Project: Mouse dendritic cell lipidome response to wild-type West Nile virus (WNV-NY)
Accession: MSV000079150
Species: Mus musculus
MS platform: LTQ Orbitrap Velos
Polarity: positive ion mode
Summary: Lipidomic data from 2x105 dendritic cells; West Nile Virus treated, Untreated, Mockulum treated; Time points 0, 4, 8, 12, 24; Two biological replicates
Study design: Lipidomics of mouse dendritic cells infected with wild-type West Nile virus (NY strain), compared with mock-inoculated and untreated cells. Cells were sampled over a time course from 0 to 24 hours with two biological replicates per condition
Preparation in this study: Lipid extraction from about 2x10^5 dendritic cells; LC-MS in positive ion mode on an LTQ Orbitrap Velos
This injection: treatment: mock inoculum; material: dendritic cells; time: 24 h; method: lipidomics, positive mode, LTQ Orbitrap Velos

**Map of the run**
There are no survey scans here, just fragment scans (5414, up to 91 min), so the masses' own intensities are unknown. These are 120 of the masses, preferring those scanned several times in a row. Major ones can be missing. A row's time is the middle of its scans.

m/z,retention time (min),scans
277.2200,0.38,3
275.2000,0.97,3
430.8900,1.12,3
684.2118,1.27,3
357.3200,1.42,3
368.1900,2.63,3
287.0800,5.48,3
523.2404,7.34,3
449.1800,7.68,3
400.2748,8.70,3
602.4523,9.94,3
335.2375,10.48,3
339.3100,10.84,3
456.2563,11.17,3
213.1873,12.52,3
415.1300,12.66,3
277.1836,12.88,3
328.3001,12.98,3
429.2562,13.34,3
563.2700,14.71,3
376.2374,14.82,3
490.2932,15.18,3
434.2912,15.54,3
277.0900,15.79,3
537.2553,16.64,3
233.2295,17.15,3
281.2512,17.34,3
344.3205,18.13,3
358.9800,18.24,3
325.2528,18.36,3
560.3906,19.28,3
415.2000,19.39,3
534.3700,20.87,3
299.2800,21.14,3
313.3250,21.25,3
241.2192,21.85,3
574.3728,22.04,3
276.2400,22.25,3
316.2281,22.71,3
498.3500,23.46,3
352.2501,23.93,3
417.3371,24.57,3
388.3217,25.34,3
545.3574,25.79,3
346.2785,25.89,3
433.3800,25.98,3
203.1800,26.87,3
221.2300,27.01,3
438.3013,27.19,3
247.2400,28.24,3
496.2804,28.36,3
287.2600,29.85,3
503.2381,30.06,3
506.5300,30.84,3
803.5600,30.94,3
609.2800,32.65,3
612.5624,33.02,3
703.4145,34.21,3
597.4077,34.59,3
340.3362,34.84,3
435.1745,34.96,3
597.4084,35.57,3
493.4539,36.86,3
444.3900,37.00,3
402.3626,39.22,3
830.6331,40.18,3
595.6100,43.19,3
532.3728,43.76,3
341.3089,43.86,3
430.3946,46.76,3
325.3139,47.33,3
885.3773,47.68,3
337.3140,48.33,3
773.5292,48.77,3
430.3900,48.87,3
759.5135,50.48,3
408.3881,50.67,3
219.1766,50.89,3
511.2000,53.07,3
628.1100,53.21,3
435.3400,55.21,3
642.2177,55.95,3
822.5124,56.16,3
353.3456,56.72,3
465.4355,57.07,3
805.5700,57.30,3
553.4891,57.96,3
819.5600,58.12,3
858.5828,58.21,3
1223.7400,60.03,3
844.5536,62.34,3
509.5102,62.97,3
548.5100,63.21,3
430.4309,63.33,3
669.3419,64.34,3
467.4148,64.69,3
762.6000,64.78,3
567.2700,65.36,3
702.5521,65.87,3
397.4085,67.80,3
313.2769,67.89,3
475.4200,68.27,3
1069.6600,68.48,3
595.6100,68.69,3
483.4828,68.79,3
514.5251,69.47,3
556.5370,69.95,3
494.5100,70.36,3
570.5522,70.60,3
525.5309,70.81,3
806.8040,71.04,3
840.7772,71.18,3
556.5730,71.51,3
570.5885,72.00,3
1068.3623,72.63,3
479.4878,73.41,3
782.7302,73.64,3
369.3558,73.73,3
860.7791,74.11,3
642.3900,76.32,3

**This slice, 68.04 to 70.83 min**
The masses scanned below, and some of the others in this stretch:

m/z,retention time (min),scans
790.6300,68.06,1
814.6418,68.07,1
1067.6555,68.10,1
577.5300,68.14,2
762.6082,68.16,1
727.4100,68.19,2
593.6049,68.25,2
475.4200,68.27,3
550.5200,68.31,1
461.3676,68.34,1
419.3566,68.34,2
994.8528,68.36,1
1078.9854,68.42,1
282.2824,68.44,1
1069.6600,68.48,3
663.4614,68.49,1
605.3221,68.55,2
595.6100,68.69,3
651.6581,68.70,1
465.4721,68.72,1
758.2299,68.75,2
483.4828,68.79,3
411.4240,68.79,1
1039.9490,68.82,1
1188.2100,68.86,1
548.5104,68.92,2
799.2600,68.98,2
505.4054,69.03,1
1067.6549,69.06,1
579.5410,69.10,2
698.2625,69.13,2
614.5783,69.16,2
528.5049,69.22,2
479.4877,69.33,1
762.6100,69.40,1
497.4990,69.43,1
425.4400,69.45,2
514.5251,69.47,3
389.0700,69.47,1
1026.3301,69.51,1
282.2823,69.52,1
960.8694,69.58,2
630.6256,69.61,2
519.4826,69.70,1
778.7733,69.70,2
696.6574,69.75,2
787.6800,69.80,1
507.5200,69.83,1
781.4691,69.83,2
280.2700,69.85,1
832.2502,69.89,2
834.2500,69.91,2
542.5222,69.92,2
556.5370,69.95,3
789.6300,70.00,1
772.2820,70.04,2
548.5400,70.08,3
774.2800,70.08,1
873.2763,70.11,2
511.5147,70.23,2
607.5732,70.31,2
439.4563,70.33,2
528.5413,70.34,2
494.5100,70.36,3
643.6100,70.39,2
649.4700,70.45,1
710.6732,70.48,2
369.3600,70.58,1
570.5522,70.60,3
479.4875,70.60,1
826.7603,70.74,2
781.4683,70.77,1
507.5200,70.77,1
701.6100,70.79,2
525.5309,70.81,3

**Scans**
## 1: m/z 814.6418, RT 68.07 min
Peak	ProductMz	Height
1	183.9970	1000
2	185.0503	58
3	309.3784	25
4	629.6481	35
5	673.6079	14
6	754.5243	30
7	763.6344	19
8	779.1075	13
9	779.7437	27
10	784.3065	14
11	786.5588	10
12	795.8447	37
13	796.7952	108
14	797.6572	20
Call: Tentatively the lipid PC 38:2 (C46H88NO8P, [M+H]+). A better scan would help confirm this.

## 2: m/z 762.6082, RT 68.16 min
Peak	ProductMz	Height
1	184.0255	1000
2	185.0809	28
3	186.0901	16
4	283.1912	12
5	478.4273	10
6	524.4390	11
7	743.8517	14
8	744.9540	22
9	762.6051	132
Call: Best ion formula, uncertain: C42H85NO8P+. Likely class: Glycerophospholipids.
Peaks:
- 184.0255 C7H6NO5+
- 762.6051 C42H85NO8P+ (precursor)

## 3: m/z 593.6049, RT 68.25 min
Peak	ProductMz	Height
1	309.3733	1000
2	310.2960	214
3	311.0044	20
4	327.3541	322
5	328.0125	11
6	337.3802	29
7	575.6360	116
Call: Ion formula C38H77N2O2+; adduct and structure open. A better scan would help confirm this. Much of the strong signal is not assigned to this ion.

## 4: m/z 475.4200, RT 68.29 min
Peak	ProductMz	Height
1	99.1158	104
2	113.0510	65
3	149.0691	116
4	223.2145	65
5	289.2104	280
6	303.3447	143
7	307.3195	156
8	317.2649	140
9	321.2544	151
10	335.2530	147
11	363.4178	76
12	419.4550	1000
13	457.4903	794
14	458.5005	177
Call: Best ion formula, uncertain: C31H55O3+. A better scan would help confirm this. Much of the strong signal is not assigned to this ion.

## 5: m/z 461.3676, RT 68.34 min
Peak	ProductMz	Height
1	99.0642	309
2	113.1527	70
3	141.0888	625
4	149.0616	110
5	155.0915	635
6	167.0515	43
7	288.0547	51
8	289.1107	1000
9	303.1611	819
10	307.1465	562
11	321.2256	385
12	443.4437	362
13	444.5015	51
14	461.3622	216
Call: Best ion formula, uncertain: C29H49O4+. A better scan would help confirm this. Much of the strong signal is not assigned to this ion.

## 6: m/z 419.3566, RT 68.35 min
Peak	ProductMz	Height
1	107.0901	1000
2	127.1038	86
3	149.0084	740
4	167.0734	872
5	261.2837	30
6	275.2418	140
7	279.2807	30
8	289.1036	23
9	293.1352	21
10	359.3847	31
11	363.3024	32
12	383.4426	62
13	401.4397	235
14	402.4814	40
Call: Ion formula C27H47O3+; adduct and structure open. A better scan would help confirm this. Much of the strong signal is not assigned to this ion.

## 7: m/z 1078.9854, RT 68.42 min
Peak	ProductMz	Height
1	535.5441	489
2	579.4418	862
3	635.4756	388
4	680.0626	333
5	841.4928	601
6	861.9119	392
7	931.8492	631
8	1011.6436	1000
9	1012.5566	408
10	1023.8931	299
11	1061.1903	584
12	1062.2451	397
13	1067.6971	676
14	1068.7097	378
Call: Best ion formula, uncertain: C70H128NO6+. Much of the strong signal is not assigned to this ion.

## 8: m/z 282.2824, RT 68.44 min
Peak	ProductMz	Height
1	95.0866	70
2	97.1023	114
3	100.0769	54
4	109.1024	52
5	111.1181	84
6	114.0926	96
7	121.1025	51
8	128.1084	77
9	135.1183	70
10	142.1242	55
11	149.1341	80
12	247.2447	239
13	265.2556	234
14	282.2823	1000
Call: Tentatively the lipid FA 18:1 amide (C18H35NO, [M+H]+).
Peaks:
- 95.0866 C7H11+
- 97.1023 C7H13+
- 100.0769 C5H10NO+
- 109.1024 C8H13+
- 111.1181 C8H15+
- 114.0926 C6H12NO+
- 121.1025 C9H13+
- 128.1084 C7H14NO+
- 135.1183 C10H15+
- 142.1242 C8H16NO+
- 149.1341 C11H17+
- 247.2447 C18H31+
- 265.2556 C18H33O+
- 282.2823 C18H36NO+ (precursor)

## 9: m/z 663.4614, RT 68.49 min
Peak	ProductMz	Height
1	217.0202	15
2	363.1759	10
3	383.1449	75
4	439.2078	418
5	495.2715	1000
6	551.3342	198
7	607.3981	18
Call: [M+H]+ of C42H63O4P, probably Tris(2,4-di-tert-butylphenyl)phosphate, CC(C)(C)c1ccc(OP(=O)(Oc2ccc(C(C)(C)C)cc2C(C)(C)C)Oc2ccc(C(C)(C)C)cc2C(C)(C)C)c(C(C)(C)C)c1. Likely class: Organic phosphoric acids and derivatives.
Peaks:
- 383.1449 C22H24O4P+
- 439.2078 C26H32O4P+
- 495.2715 C30H40O4P+
- 551.3342 C34H48O4P+
Possible structures for C42H63O4P [M+H]+ (probability):
- Tris(2,4-di-tert-butylphenyl)phosphate, CC(C)(C)c1ccc(OP(=O)(Oc2ccc(C(C)(C)C)cc2C(C)(C)C)Oc2ccc(C(C)(C)C)cc2C(C)(C)C)c(C(C)(C)C)c1 78%
- tris(3,5-ditert-butylphenyl) phosphate, CC(C)(C)c1cc(OP(=O)(Oc2cc(C(C)(C)C)cc(C(C)(C)C)c2)Oc2cc(C(C)(C)C)cc(C(C)(C)C)c2)cc(C(C)(C)C)c1 4%
- none of these 18%

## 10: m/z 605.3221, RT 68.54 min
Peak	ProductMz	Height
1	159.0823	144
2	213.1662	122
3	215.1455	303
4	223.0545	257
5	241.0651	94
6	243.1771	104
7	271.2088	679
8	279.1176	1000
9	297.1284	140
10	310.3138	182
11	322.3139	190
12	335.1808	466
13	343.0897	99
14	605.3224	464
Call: Likely formula C33H50O6P2 ([M+H]+, ion C33H51O6P2+). A better scan would help confirm this.
Peaks:
- 159.0823 C11H11O+
- 213.1662 C16H21+
- 215.1455 C15H19O+
- 223.0545 C11H12O3P+
- 243.1771 C17H23O+
- 271.2088 C19H27O+
- 279.1176 C15H20O3P+
- 335.1808 C19H28O3P+
- 343.0897 C15H21O5P2+
- 605.3224 C33H51O6P2+ (precursor)
Possible structures for C33H50O6P2 [M+H]+ (probability):
- Bis (2,4-di-tert-butylphenyl) pentaerythritol diphosphite, CC(C)(C)c1ccc(OP2OCC3(CO2)COP(Oc2ccc(C(C)(C)C)cc2C(C)(C)C)OC3)c(C(C)(C)C)c1 37%
- CC(C)(C)c1cccc(C(C)(C)C)c1OP1OCC2(CO1)COP(Oc1c(C(C)(C)C)cccc1C(C)(C)C)OC2 5%
- CC(C)(C)c1ccc(OP2COC3(CO2)COP(Oc2ccc(C(C)(C)C)cc2C(C)(C)C)OC3)c(C(C)(C)C)c1 3%
- none of these 55%

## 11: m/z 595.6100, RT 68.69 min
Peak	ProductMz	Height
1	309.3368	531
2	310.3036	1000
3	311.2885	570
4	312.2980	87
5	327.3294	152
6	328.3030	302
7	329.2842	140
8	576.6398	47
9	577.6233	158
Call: Best ion formula, uncertain: C38H77N2O2+. The selected precursor is its M+2 isotope peak.

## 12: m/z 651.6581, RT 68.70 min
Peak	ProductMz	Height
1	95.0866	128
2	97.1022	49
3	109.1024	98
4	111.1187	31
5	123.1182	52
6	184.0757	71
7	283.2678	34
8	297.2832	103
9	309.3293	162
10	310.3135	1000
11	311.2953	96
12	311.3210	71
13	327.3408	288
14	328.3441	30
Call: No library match. No formula scored well. Low-mass fragments fit 123.1182 C9H15+, 109.1024 C8H13+, 95.0866 C7H11+.

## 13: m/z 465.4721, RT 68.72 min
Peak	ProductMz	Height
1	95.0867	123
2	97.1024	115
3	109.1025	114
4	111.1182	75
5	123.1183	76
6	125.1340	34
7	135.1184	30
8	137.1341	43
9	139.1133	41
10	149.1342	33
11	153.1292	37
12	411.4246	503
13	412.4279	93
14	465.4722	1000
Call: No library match. Candidate ion formulas, none certain: C31H61O2+, score 0.47. Low-mass fragments fit 153.1292 C10H17O+, 149.1342 C11H17+, 137.1341 C10H17+, 135.1184 C10H15+, 125.1340 C9H17+, 123.1183 C9H15+, 111.1182 C8H15+, 109.1025 C8H13+, 97.1024 C7H13+, 95.0867 C7H11+.

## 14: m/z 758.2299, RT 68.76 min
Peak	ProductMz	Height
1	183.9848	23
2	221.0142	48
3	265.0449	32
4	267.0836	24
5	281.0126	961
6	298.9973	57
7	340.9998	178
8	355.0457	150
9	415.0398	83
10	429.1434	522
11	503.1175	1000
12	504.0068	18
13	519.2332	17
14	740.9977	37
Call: Likely siloxane background ion. A better scan would help confirm this.

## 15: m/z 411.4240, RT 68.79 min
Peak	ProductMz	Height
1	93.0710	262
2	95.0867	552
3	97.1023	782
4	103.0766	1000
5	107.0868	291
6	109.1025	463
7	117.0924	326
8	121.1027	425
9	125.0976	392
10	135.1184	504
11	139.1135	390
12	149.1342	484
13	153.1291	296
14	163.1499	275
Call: Likely formula C27H54O2 ([M+H]+, ion C27H55O2+). Likely class: Fatty Acyls.
Peaks:
- 93.0710 C7H9+
- 95.0867 C7H11+
- 97.1023 C7H13+
- 103.0766 C5H11O2+
- 107.0868 C8H11+
- 109.1025 C8H13+
- 117.0924 C6H13O2+
- 121.1027 C9H13+
- 125.0976 C8H13O+
- 135.1184 C10H15+
- 139.1135 C9H15O+
- 149.1342 C11H17+
- 153.1291 C10H17O+
- 163.1499 C12H19+
Possible structures for C27H54O2 [M+H]+ (probability):
- Methyl hexacosanoate, CCCCCCCCCCCCCCCCCCCCCCCCCC(=O)OC 33%
- 3-methylbutyl docosanoate, CCCCCCCCCCCCCCCCCCCCCC(=O)OCCC(C)C 3%
- none of these 64%

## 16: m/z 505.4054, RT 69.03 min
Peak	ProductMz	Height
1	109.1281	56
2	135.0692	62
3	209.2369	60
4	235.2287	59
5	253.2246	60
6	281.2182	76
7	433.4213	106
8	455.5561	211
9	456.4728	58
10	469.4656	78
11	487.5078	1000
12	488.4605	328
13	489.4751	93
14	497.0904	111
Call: Best ion formula, uncertain: C30H53N2O4+. A better scan would help confirm this.

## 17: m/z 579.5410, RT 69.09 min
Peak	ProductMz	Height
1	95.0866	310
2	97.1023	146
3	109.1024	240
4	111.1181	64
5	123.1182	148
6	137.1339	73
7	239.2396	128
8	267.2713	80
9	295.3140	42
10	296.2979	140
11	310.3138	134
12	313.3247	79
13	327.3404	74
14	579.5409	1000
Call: Best ion formula, uncertain: C37H71O4+.
Peaks:
- 95.0866 C7H11+
- 97.1023 C7H13+
- 109.1024 C8H13+
- 111.1181 C8H15+
- 123.1182 C9H15+
- 137.1339 C10H17+
- 239.2396 C16H31O+
- 267.2713 C18H35O+
- 579.5409 C37H71O4+ (precursor)

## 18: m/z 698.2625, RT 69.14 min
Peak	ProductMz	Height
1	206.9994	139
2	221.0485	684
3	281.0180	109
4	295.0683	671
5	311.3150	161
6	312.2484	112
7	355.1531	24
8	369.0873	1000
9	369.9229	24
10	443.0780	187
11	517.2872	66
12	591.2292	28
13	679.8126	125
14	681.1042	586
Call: Likely siloxane background ion. A better scan would help confirm this.

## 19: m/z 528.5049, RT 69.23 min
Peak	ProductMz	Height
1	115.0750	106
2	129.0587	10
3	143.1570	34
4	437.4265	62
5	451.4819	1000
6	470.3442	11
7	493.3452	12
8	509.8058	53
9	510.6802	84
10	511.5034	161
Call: Best ion formula, uncertain: C32H66NO4+. A better scan would help confirm this.

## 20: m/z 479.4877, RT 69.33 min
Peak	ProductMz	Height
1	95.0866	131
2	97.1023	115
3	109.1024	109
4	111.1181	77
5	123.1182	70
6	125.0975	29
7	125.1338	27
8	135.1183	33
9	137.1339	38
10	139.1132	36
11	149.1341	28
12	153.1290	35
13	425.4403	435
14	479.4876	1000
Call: Best ion formula, uncertain: C32H63O2+.
Peaks:
- 95.0866 C7H11+
- 97.1023 C7H13+
- 109.1024 C8H13+
- 111.1181 C8H15+
- 123.1182 C9H15+
- 125.0975 C8H13O+
- 125.1338 C9H17+
- 135.1183 C10H15+
- 137.1339 C10H17+
- 139.1132 C9H15O+
- 149.1341 C11H17+
- 153.1290 C10H17O+
- 425.4403 C28H57O2+
- 479.4876 C32H63O2+ (precursor)

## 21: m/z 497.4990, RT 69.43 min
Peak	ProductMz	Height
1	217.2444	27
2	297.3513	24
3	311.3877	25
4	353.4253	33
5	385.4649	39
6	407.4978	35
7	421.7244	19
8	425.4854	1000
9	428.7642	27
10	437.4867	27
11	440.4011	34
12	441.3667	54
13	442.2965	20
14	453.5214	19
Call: Best ion formula, uncertain: C32H65O3+. A better scan would help confirm this.

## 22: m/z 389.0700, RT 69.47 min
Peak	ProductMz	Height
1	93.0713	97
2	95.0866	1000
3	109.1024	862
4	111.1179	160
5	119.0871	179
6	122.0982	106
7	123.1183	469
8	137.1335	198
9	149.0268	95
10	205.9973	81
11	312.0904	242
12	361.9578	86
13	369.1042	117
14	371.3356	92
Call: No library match. No formula scored well. Low-mass fragments fit 137.1335 C10H17+, 123.1183 C9H15+, 122.0982 C8H12N+, 119.0871 C9H11+, 111.1179 C8H15+, 109.1024 C8H13+, 95.0866 C7H11+, 93.0713 C7H9+.

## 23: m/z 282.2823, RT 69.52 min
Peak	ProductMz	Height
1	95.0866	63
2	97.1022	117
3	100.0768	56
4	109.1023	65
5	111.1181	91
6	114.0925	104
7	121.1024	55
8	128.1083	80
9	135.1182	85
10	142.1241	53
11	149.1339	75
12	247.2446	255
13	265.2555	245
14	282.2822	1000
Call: Tentatively the lipid FA 18:1 amide (C18H35NO, [M+H]+).
Peaks:
- 95.0866 C7H11+
- 97.1022 C7H13+
- 100.0768 C5H10NO+
- 109.1023 C8H13+
- 111.1181 C8H15+
- 114.0925 C6H12NO+
- 121.1024 C9H13+
- 128.1083 C7H14NO+
- 135.1182 C10H15+
- 142.1241 C8H16NO+
- 149.1339 C11H17+
- 247.2446 C18H31+
- 265.2555 C18H33O+
- 282.2822 C18H36NO+ (precursor)

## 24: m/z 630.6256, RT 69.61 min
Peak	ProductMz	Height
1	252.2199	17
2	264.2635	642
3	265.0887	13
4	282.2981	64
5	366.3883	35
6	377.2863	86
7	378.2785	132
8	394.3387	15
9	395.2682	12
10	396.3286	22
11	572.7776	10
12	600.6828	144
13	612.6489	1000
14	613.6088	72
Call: Ion formula C42H80NO2+; adduct and structure open. A better scan would help confirm this. Much of the strong signal is not assigned to this ion.

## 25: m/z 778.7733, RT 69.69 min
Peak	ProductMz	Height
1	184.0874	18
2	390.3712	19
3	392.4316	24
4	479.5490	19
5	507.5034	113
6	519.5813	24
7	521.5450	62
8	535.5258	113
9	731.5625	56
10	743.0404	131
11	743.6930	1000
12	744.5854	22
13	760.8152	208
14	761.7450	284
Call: Best ion formula, uncertain: C50H100NO4+. A better scan would help confirm this. Much of the strong signal is not assigned to this ion.

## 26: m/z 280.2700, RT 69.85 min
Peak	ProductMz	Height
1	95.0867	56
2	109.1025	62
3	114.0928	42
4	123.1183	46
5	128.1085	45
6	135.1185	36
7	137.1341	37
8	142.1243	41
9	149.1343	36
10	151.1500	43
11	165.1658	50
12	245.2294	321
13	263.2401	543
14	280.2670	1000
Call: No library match. No formula scored well.

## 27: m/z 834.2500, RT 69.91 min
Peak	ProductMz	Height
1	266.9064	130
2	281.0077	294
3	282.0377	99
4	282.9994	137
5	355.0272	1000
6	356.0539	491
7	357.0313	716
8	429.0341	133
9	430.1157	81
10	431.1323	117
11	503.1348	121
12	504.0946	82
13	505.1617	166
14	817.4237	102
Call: Likely siloxane background ion. A better scan would help confirm this.

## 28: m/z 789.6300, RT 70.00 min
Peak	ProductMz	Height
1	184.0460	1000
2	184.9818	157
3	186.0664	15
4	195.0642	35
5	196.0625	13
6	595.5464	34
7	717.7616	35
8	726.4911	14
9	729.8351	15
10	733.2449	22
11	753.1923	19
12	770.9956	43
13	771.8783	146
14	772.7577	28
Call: Best ion formula, uncertain: C44H87NO8P+. The selected precursor is its M+1 isotope peak.

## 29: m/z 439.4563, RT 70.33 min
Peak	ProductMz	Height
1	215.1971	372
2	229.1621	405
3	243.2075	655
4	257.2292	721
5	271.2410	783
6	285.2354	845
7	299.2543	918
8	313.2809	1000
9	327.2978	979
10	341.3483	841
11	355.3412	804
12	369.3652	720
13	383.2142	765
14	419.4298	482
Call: Ion formula C29H59O2+; adduct and structure open. A better scan would help confirm this. Much of the strong signal is not assigned to this ion.

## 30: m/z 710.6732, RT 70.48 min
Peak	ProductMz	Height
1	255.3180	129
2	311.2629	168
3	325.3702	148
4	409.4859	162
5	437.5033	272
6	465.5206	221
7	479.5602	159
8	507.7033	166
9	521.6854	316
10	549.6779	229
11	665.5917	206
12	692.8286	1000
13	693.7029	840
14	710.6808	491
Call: Best ion formula, uncertain: C44H88NO5+. A better scan would help confirm this. Much of the strong signal is not assigned to this ion.

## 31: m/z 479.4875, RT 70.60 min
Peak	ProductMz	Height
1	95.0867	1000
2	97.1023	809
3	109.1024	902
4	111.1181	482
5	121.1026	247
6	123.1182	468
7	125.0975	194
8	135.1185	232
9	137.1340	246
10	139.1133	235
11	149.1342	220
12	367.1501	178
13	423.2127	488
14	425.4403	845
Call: Best ion formula, uncertain: C32H63O2+.
Peaks:
- 95.0867 C7H11+
- 97.1023 C7H13+
- 109.1024 C8H13+
- 111.1181 C8H15+
- 121.1026 C9H13+
- 123.1182 C9H15+
- 125.0975 C8H13O+
- 135.1185 C10H15+
- 137.1340 C10H17+
- 139.1133 C9H15O+
- 149.1342 C11H17+
- 425.4403 C28H57O2+

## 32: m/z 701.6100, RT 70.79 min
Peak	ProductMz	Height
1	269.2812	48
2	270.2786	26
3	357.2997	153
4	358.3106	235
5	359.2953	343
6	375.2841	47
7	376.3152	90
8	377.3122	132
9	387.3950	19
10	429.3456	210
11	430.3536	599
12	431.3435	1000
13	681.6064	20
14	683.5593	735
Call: Best ion formula, uncertain: C43H82NaO5+. Another ion of the same compound would help confirm this. Much of the strong signal is not assigned to this ion.

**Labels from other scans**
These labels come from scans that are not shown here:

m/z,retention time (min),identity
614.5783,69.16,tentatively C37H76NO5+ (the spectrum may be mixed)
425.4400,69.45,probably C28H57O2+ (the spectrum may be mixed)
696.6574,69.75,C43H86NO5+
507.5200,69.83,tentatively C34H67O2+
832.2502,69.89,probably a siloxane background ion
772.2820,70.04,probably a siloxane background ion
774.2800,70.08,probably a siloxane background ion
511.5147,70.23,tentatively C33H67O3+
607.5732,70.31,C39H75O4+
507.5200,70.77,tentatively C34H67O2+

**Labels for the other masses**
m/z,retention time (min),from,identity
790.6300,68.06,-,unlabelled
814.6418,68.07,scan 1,"tentatively PC 38:2, C46H88NO8P [M+H]+"
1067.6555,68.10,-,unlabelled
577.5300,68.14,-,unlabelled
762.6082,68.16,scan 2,tentatively C42H85NO8P+
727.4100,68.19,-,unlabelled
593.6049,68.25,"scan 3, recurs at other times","probably C38H77N2O2+ (the spectrum may be mixed) (perhaps background, or a peak's tail)"
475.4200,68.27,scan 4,tentatively C31H55O3+ (the spectrum may be mixed)
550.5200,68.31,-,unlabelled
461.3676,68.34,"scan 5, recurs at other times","tentatively C29H49O4+ (the spectrum may be mixed) (perhaps background, or a peak's tail)"
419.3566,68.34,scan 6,probably C27H47O3+ (the spectrum may be mixed)
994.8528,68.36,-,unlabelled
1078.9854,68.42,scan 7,tentatively C70H128NO6+ (the spectrum may be mixed)
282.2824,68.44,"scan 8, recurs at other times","tentatively FA 18:1 amide, C18H35NO [M+H]+, usually a lab contaminant (perhaps background, or a peak's tail)"
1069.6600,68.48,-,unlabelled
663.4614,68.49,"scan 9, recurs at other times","likely Tris(2,4-di-tert-butylphenyl)phosphate, C42H63O4P [M+H]+, usually a lab contaminant (perhaps background, or a peak's tail)"
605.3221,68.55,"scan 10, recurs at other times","probably C33H50O6P2 [M+H]+ (perhaps background, or a peak's tail)"
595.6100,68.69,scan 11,perhaps an isotope peak of C38H77N2O2+
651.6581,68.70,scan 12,unlabelled
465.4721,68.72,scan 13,unlabelled
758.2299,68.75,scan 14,probably a siloxane background ion
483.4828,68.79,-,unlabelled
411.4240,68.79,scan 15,probably C27H54O2 [M+H]+
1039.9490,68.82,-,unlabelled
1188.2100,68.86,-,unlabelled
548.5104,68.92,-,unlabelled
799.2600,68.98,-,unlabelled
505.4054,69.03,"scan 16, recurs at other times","tentatively C30H53N2O4+ (perhaps background, or a peak's tail)"
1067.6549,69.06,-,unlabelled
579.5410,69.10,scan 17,tentatively C37H71O4+
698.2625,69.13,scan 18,probably a siloxane background ion
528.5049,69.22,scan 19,tentatively C32H66NO4+
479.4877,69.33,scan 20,tentatively C32H63O2+
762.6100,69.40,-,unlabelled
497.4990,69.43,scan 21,tentatively C32H65O3+
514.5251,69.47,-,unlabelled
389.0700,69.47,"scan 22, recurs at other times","unlabelled (perhaps background, or a peak's tail)"
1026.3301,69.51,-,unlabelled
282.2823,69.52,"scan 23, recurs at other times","tentatively FA 18:1 amide, C18H35NO [M+H]+, usually a lab contaminant (perhaps background, or a peak's tail)"
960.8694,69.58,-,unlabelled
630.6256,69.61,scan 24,probably C42H80NO2+ (the spectrum may be mixed)
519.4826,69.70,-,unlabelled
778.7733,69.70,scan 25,tentatively C50H100NO4+ (the spectrum may be mixed)
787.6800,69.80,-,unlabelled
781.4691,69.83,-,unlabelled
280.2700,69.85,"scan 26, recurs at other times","unlabelled (perhaps background, or a peak's tail)"
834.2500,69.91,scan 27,probably a siloxane background ion
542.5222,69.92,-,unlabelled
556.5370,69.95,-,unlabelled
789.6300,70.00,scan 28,perhaps an isotope peak of C44H87NO8P+
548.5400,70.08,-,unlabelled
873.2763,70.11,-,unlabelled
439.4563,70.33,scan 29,probably C29H59O2+ (the spectrum may be mixed)
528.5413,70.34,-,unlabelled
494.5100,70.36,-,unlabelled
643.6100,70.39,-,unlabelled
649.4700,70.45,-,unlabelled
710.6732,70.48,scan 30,tentatively C44H88NO5+ (the spectrum may be mixed)
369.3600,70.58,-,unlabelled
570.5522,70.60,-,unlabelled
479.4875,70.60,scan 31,tentatively C32H63O2+
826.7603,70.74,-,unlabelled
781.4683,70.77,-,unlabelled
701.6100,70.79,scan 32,tentatively C43H82NaO5+ (the spectrum may be mixed)
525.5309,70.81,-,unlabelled